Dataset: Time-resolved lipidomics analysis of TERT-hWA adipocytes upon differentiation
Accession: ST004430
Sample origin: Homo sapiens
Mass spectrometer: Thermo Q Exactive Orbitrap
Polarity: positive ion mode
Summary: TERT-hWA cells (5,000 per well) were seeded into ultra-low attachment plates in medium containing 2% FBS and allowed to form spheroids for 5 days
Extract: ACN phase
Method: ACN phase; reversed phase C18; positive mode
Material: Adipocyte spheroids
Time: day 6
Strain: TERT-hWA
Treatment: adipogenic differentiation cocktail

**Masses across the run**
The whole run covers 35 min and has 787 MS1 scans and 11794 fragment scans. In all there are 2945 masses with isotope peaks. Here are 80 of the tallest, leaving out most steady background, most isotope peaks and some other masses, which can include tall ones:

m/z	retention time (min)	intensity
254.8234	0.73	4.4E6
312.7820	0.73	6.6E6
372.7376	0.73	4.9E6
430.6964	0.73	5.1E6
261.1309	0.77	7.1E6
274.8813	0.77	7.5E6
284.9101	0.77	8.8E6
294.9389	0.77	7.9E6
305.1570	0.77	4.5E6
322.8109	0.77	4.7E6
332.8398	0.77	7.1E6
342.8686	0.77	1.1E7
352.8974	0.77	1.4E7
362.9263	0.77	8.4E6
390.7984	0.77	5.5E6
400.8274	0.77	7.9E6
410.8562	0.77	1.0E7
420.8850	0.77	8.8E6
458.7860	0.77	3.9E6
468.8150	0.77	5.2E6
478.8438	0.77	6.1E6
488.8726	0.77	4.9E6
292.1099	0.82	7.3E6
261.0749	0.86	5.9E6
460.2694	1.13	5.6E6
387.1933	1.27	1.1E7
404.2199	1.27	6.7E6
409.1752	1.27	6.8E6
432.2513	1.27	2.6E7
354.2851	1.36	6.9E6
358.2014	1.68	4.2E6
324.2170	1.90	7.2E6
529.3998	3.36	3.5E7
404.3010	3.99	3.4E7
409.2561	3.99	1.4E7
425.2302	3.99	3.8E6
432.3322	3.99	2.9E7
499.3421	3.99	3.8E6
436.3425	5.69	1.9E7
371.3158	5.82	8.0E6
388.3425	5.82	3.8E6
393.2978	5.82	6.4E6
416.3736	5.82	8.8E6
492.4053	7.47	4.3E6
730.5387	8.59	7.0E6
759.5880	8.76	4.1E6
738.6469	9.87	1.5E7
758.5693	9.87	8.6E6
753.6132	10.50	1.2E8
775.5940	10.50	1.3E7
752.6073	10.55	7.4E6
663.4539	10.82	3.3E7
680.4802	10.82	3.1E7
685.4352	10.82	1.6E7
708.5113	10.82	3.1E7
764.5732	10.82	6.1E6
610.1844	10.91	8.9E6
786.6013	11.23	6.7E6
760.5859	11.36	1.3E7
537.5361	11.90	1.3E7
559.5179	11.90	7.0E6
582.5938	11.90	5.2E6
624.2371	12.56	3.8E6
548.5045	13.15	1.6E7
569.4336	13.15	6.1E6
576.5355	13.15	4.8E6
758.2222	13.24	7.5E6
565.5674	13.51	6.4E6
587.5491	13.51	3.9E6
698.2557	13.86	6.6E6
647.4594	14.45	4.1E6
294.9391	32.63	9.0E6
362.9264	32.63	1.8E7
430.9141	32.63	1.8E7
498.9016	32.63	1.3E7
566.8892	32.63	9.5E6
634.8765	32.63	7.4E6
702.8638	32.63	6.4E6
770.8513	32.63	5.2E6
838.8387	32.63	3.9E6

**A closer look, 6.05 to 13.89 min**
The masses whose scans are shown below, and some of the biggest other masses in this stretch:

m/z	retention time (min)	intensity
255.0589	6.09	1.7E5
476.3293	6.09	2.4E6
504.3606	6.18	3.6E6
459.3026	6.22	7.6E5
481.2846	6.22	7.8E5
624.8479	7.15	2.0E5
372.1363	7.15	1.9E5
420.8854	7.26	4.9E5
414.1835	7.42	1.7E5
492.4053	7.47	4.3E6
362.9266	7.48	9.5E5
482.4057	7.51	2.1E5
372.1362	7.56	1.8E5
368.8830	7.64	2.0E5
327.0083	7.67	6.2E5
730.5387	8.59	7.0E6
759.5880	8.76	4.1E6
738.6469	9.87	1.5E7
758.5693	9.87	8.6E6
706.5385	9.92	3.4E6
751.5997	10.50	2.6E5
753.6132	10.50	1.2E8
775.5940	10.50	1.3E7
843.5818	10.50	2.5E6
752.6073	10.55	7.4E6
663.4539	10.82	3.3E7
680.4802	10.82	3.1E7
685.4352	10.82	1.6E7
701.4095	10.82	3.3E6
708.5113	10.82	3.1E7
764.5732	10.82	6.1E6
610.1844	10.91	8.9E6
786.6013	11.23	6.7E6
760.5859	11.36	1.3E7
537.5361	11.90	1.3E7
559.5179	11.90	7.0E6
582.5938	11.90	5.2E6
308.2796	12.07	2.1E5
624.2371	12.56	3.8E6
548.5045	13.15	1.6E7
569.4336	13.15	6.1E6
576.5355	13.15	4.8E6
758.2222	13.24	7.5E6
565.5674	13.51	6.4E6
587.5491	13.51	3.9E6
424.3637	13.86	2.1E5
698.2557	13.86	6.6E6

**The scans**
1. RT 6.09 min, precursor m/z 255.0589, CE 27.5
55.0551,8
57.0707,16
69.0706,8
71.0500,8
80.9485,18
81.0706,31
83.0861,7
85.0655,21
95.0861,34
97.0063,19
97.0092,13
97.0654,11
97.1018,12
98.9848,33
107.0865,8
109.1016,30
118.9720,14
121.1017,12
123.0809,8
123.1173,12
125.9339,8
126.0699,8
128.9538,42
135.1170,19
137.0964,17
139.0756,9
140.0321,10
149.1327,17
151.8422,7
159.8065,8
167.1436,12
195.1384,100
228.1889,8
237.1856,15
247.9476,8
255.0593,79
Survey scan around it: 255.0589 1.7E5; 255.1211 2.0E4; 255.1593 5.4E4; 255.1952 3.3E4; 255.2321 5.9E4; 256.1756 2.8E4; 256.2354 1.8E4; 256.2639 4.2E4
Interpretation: Unknown. The spectrum may be mixed.

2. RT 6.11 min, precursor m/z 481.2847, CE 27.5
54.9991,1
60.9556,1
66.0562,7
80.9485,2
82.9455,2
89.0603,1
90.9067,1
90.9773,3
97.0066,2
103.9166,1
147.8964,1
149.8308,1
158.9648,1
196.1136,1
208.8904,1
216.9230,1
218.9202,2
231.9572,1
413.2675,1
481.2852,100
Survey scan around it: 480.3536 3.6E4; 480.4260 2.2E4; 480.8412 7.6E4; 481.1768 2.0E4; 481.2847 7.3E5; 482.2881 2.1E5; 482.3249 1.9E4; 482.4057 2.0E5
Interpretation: Tentative composition C28H43NaO3P+. This ion alone may not settle the call.

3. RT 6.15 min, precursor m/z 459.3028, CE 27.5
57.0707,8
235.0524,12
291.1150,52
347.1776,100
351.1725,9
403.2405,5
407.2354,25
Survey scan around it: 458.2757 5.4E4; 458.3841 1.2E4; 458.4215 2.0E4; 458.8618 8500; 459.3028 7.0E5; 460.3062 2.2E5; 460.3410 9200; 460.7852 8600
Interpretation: Tentatively bis(2,4-ditert-butylphenyl) hydrogen phosphite, CC(C)(C)c1ccc(OP(O)Oc2ccc(C(C)(C)C)cc2C(C)(C)C)c(C(C)(C)C)c1 (C28H43O3P, [M+H]+). Confidence 0.60. Class: Benzene and substituted derivatives.
Peaks:
- m/z 403.2405 C24H36O3P+ (loss of C4H8)
- m/z 347.1776 C20H28O3P+ (loss of C8H16)
- m/z 291.1150 C16H20O3P+ (loss of C12H24)
- m/z 235.0524 C12H12O3P+
- m/z 57.0707 C4H9+
Chance of each structure for C28H43O3P [M+H]+:
- 60% bis(2,4-ditert-butylphenyl) hydrogen phosphite, CC(C)(C)c1ccc(OP(O)Oc2ccc(C(C)(C)C)cc2C(C)(C)C)c(C(C)(C)C)c1
- 40% not listed

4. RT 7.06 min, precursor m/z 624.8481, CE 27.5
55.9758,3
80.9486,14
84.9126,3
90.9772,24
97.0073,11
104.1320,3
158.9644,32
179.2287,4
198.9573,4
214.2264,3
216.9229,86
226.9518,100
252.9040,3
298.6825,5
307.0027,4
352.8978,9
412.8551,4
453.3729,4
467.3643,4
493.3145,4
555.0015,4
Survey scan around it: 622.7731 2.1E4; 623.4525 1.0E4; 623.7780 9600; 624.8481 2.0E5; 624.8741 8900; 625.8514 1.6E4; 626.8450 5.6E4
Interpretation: Likely inorganic or metal-containing ion. Confidence 0.80.

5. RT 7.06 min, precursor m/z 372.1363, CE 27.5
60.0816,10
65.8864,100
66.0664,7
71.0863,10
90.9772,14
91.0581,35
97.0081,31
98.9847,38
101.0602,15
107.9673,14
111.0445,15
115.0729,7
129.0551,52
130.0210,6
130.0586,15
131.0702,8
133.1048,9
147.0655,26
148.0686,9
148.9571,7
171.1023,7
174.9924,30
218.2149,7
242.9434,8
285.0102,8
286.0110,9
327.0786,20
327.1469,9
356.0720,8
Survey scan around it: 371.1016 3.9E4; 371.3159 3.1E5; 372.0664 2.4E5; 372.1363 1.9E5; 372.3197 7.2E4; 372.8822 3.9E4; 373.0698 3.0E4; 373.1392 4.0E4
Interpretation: Fragments with one fitting formula: 171.1023 C9H15O3+, 147.0655 C6H11O4+, 131.0702 C6H11O3+, 129.0551 C6H9O3+, 111.0445 C6H7O2+, 101.0602 C5H9O2+. The spectrum may be mixed.

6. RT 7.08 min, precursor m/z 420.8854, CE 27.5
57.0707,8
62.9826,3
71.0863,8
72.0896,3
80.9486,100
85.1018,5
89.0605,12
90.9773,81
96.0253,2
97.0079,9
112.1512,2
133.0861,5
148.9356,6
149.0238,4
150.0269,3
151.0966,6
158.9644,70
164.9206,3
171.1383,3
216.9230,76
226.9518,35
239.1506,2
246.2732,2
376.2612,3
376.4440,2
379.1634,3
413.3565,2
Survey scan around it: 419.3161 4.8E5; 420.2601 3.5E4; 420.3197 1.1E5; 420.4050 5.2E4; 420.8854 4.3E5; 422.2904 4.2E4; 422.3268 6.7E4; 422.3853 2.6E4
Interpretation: Likely inorganic or metal-containing ion. Confidence 0.80.

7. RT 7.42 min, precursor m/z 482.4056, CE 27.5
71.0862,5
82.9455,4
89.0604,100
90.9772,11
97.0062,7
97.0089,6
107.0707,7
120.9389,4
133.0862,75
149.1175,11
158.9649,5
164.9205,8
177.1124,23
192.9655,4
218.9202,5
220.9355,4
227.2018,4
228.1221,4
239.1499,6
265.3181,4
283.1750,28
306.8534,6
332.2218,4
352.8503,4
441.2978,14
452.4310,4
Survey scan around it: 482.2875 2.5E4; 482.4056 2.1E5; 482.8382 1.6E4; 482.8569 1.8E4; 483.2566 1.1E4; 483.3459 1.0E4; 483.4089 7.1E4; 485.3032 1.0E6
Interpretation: Likely formula C25H52O7 ([M+NH4]+, ion C25H56NO7+). Confidence 0.88. Class: Organooxygen compounds.
Peaks:
- m/z 283.1750 C12H27O7+ (loss of C13H29N)
- m/z 239.1499 C10H23O6+
- m/z 149.1175 C7H17O3+
- m/z 107.0707 C4H11O3+
- m/z 71.0862 C5H11+
Chance of each structure for C25H52O7 [M+NH4]+:
- 27% CCCCCCCCCCCCCOCCOCCOCCOCCOCCOCCO
- 8% CCCCCCCCCCCC(C)OCCOCCOCCOCCOCCOCCO (in silico)
- 65% not listed

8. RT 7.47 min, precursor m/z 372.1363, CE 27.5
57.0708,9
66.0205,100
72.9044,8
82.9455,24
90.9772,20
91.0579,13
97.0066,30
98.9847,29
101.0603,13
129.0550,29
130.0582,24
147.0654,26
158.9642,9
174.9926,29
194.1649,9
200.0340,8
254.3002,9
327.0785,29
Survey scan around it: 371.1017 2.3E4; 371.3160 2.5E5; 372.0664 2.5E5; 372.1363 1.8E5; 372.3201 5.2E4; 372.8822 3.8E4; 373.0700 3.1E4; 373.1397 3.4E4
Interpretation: Fragments with one fitting formula: 147.0654 C6H11O4+, 129.0550 C6H9O3+, 101.0603 C5H9O2+. The spectrum may be mixed.

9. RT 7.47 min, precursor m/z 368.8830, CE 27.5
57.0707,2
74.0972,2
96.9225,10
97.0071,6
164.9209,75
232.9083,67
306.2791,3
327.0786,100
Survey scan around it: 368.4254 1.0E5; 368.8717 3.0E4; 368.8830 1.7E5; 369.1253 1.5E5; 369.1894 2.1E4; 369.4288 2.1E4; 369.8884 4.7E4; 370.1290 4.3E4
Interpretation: Likely inorganic or metal-containing ion. Confidence 0.80. The spectrum may be mixed.

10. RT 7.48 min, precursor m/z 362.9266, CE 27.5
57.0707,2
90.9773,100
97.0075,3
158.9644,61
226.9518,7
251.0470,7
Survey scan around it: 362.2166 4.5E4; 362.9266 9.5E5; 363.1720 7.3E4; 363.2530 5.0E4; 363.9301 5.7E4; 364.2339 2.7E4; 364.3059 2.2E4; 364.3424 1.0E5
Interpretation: Likely salt cluster ion. Confidence 0.94.

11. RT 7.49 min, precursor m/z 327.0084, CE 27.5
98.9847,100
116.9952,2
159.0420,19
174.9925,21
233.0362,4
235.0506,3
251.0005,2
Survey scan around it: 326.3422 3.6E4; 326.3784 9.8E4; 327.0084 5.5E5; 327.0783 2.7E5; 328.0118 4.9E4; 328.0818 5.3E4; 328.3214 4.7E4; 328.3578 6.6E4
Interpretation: Tentative composition C9H19Cl3O4P+.

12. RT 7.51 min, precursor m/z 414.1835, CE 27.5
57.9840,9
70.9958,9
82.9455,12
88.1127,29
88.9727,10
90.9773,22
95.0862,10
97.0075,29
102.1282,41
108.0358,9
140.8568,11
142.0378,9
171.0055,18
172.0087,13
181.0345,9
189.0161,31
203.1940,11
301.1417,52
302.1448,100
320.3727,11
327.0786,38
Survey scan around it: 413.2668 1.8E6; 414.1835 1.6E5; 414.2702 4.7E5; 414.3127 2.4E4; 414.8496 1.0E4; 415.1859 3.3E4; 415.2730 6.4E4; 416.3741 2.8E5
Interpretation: Fragments with one fitting formula: 102.1282 C6H16N+, 95.0862 C7H11+, 88.1127 C5H14N+. The spectrum may be mixed.

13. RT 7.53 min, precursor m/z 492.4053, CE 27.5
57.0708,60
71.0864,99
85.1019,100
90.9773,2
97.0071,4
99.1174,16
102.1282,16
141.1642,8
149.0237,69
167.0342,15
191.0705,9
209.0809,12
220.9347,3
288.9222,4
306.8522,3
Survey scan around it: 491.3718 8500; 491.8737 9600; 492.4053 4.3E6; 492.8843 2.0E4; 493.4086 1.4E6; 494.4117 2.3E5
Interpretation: Likely formula C30H50O4 ([M+NH4]+, ion C30H54NO4+). Confidence 0.72. Class: Benzene and substituted derivatives.
Peaks:
- m/z 209.0809 C11H13O4+
- m/z 191.0705 C11H11O3+
- m/z 167.0342 C8H7O4+
- m/z 149.0237 C8H5O3+
- m/z 141.1642 C10H21+
- m/z 99.1174 C7H15+
- m/z 85.1019 C6H13+
- m/z 71.0864 C5H11+
- m/z 57.0708 C4H9+

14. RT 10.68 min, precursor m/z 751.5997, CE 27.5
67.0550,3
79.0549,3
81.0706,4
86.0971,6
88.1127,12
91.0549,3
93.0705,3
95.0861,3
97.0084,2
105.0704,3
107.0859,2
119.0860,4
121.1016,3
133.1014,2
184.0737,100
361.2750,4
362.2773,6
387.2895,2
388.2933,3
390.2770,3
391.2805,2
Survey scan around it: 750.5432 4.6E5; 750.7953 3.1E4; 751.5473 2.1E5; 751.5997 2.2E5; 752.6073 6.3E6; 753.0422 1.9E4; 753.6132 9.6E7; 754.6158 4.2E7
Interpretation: Fragments with one fitting formula: 88.1127 C5H14N+, 86.0971 C5H12N+.

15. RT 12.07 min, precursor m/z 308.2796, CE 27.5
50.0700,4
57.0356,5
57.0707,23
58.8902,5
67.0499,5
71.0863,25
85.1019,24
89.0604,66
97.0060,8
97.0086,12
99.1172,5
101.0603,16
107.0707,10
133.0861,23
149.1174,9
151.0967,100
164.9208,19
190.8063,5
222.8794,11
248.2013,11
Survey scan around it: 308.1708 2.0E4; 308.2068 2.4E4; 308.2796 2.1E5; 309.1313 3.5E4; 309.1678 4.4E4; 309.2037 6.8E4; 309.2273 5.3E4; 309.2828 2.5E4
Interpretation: Tentatively 2-[2-(2-decoxyethoxy)ethoxy]ethanol, CCCCCCCCCCOCCOCCOCCO or a related isomer (C16H34O4, [M+NH4]+). Confidence 0.51.
Peaks:
- m/z 151.0967 C6H15O4+ (loss of C10H23N)
- m/z 149.1174 C7H17O3+ (loss of C9H21NO)
- m/z 107.0707 C4H11O3+
- m/z 101.0603 C5H9O2+
- m/z 99.1172 C7H15+
- m/z 85.1019 C6H13+
- m/z 71.0863 C5H11+
- m/z 57.0707 C4H9+
Chance of each structure for C16H34O4 [M+NH4]+:
- 39% 2-[2-(2-decoxyethoxy)ethoxy]ethanol, CCCCCCCCCCOCCOCCOCCO
- 18% 2-[2-(2-decan-2-yloxyethoxy)ethoxy]ethanol, CCCCCCCCC(C)OCCOCCOCCO
- 43% not listed

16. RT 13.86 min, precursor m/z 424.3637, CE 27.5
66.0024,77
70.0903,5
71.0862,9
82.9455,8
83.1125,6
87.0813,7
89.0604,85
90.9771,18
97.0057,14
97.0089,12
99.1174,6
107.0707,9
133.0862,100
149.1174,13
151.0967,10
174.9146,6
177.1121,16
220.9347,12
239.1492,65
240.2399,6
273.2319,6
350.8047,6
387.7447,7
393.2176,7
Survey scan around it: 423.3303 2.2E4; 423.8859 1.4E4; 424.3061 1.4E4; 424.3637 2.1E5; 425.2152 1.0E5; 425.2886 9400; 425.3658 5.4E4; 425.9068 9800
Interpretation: [M+NH4]+ of C22H46O6; probably Laureth-5, CCCCCCCCCCCCOCCOCCOCCOCCOCCO or a near isomer. Confidence 0.73. Class: Organooxygen compounds.
Peaks:
- m/z 239.1492 C10H23O6+ (loss of C12H27N)
- m/z 151.0967 C6H15O4+
- m/z 149.1174 C7H17O3+
- m/z 107.0707 C4H11O3+
- m/z 99.1174 C7H15+
- m/z 87.0813 C5H11O+
- m/z 71.0862 C5H11+
Chance of each structure for C22H46O6 [M+NH4]+:
- 46% Laureth-5, CCCCCCCCCCCCOCCOCCOCCOCCOCCO
- 17% CCCCCCCCCCC(C)OCCOCCOCCOCCOCCO
- 9% CCCCCCCCCC(CC)OCCOCCOCCOCCOCCO
- 4% CCCCCCCC(CCCC)OCCOCCOCCOCCOCCO
- 24% not listed

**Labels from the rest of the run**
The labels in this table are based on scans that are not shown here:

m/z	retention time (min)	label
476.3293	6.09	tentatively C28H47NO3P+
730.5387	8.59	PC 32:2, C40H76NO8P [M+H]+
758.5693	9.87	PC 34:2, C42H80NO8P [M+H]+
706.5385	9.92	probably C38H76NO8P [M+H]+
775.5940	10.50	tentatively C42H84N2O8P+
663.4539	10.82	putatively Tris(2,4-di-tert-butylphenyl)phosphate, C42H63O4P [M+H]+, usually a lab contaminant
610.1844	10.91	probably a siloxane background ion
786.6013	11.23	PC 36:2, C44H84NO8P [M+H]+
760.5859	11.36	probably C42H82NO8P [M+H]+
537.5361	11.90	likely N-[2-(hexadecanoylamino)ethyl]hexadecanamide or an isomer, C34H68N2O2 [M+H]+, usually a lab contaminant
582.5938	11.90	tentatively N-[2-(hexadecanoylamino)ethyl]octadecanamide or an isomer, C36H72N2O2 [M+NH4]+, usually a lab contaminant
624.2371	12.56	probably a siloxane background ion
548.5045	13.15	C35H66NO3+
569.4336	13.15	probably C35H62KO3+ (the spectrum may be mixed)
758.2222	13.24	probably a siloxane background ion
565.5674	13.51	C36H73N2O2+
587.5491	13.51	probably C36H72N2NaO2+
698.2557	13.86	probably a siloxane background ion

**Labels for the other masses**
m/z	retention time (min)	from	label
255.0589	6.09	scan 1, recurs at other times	unlabelled (perhaps background, or a peak's tail)
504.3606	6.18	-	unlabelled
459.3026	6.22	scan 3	tentatively bis(2,4-ditert-butylphenyl) hydrogen phosphite, C28H43O3P [M+H]+, usually a lab contaminant
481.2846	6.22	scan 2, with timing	probably [M+Na]+ of the molecule that gives 459.3026 (C28H43O3P), usually a lab contaminant
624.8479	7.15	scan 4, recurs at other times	probably an inorganic or metal-containing ion (perhaps background, or a peak's tail)
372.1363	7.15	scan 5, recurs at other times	unlabelled (perhaps background, or a peak's tail)
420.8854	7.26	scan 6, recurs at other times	probably an inorganic or metal-containing ion (perhaps background, or a peak's tail)
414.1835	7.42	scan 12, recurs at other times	unlabelled (perhaps background, or a peak's tail)
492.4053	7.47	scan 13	probably C30H50O4 [M+NH4]+
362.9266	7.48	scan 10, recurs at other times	probably a salt cluster ion (perhaps background, or a peak's tail)
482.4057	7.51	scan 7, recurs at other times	probably C25H52O7 [M+NH4]+ (perhaps background, or a peak's tail)
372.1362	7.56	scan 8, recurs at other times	unlabelled (perhaps background, or a peak's tail)
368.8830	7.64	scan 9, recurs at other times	probably an inorganic or metal-containing ion (perhaps background, or a peak's tail)
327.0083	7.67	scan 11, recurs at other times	tentatively C9H19Cl3O4P+ (perhaps background, or a peak's tail)
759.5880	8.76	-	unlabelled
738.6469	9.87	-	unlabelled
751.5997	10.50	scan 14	unlabelled
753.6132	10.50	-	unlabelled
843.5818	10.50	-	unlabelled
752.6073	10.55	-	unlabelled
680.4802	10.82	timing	probably [M+NH4]+ of the molecule that gives 663.4539 (putatively Tris(2,4-di-tert-butylphenyl)phosphate), usually a lab contaminant
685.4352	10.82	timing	probably [M+Na]+ of the molecule that gives 663.4539 (putatively Tris(2,4-di-tert-butylphenyl)phosphate), usually a lab contaminant
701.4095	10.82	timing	probably [M+K]+ of the molecule that gives 663.4539 (putatively Tris(2,4-di-tert-butylphenyl)phosphate), usually a lab contaminant
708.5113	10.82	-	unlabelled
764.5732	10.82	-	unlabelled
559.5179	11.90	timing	probably [M+Na]+ of the molecule that gives 537.5361 (likely N-[2-(hexadecanoylamino)ethyl]hexadecanamide or an isomer), usually a lab contaminant
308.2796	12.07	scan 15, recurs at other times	tentatively 2-[2-(2-decoxyethoxy)ethoxy]ethanol or an isomer, C16H34O4 [M+NH4]+, usually a lab contaminant (perhaps background, or a peak's tail)
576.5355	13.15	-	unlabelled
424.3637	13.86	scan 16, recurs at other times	likely Laureth-5 or an isomer, C22H46O6 [M+NH4]+, usually a lab contaminant (perhaps background, or a peak's tail)

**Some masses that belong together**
- At 6.22 min, 2 masses probably come from one molecule, tentatively bis(2,4-ditert-butylphenyl) hydrogen phosphite (C28H43O3P), usually a lab contaminant: 459.3026 [M+H]+ and 481.2846 [M+Na]+.
- At 10.82 min, 4 masses probably come from one molecule, putatively Tris(2,4-di-tert-butylphenyl)phosphate (C42H63O4P), usually a lab contaminant: 663.4539 [M+H]+, 685.4352 [M+Na]+, 680.4802 [M+NH4]+ and 701.4095 [M+K]+.
- At 11.90 min, 2 masses probably come from one molecule, likely N-[2-(hexadecanoylamino)ethyl]hexadecanamide or an isomer (C34H68N2O2), usually a lab contaminant: 537.5361 [M+H]+ and 559.5179 [M+Na]+.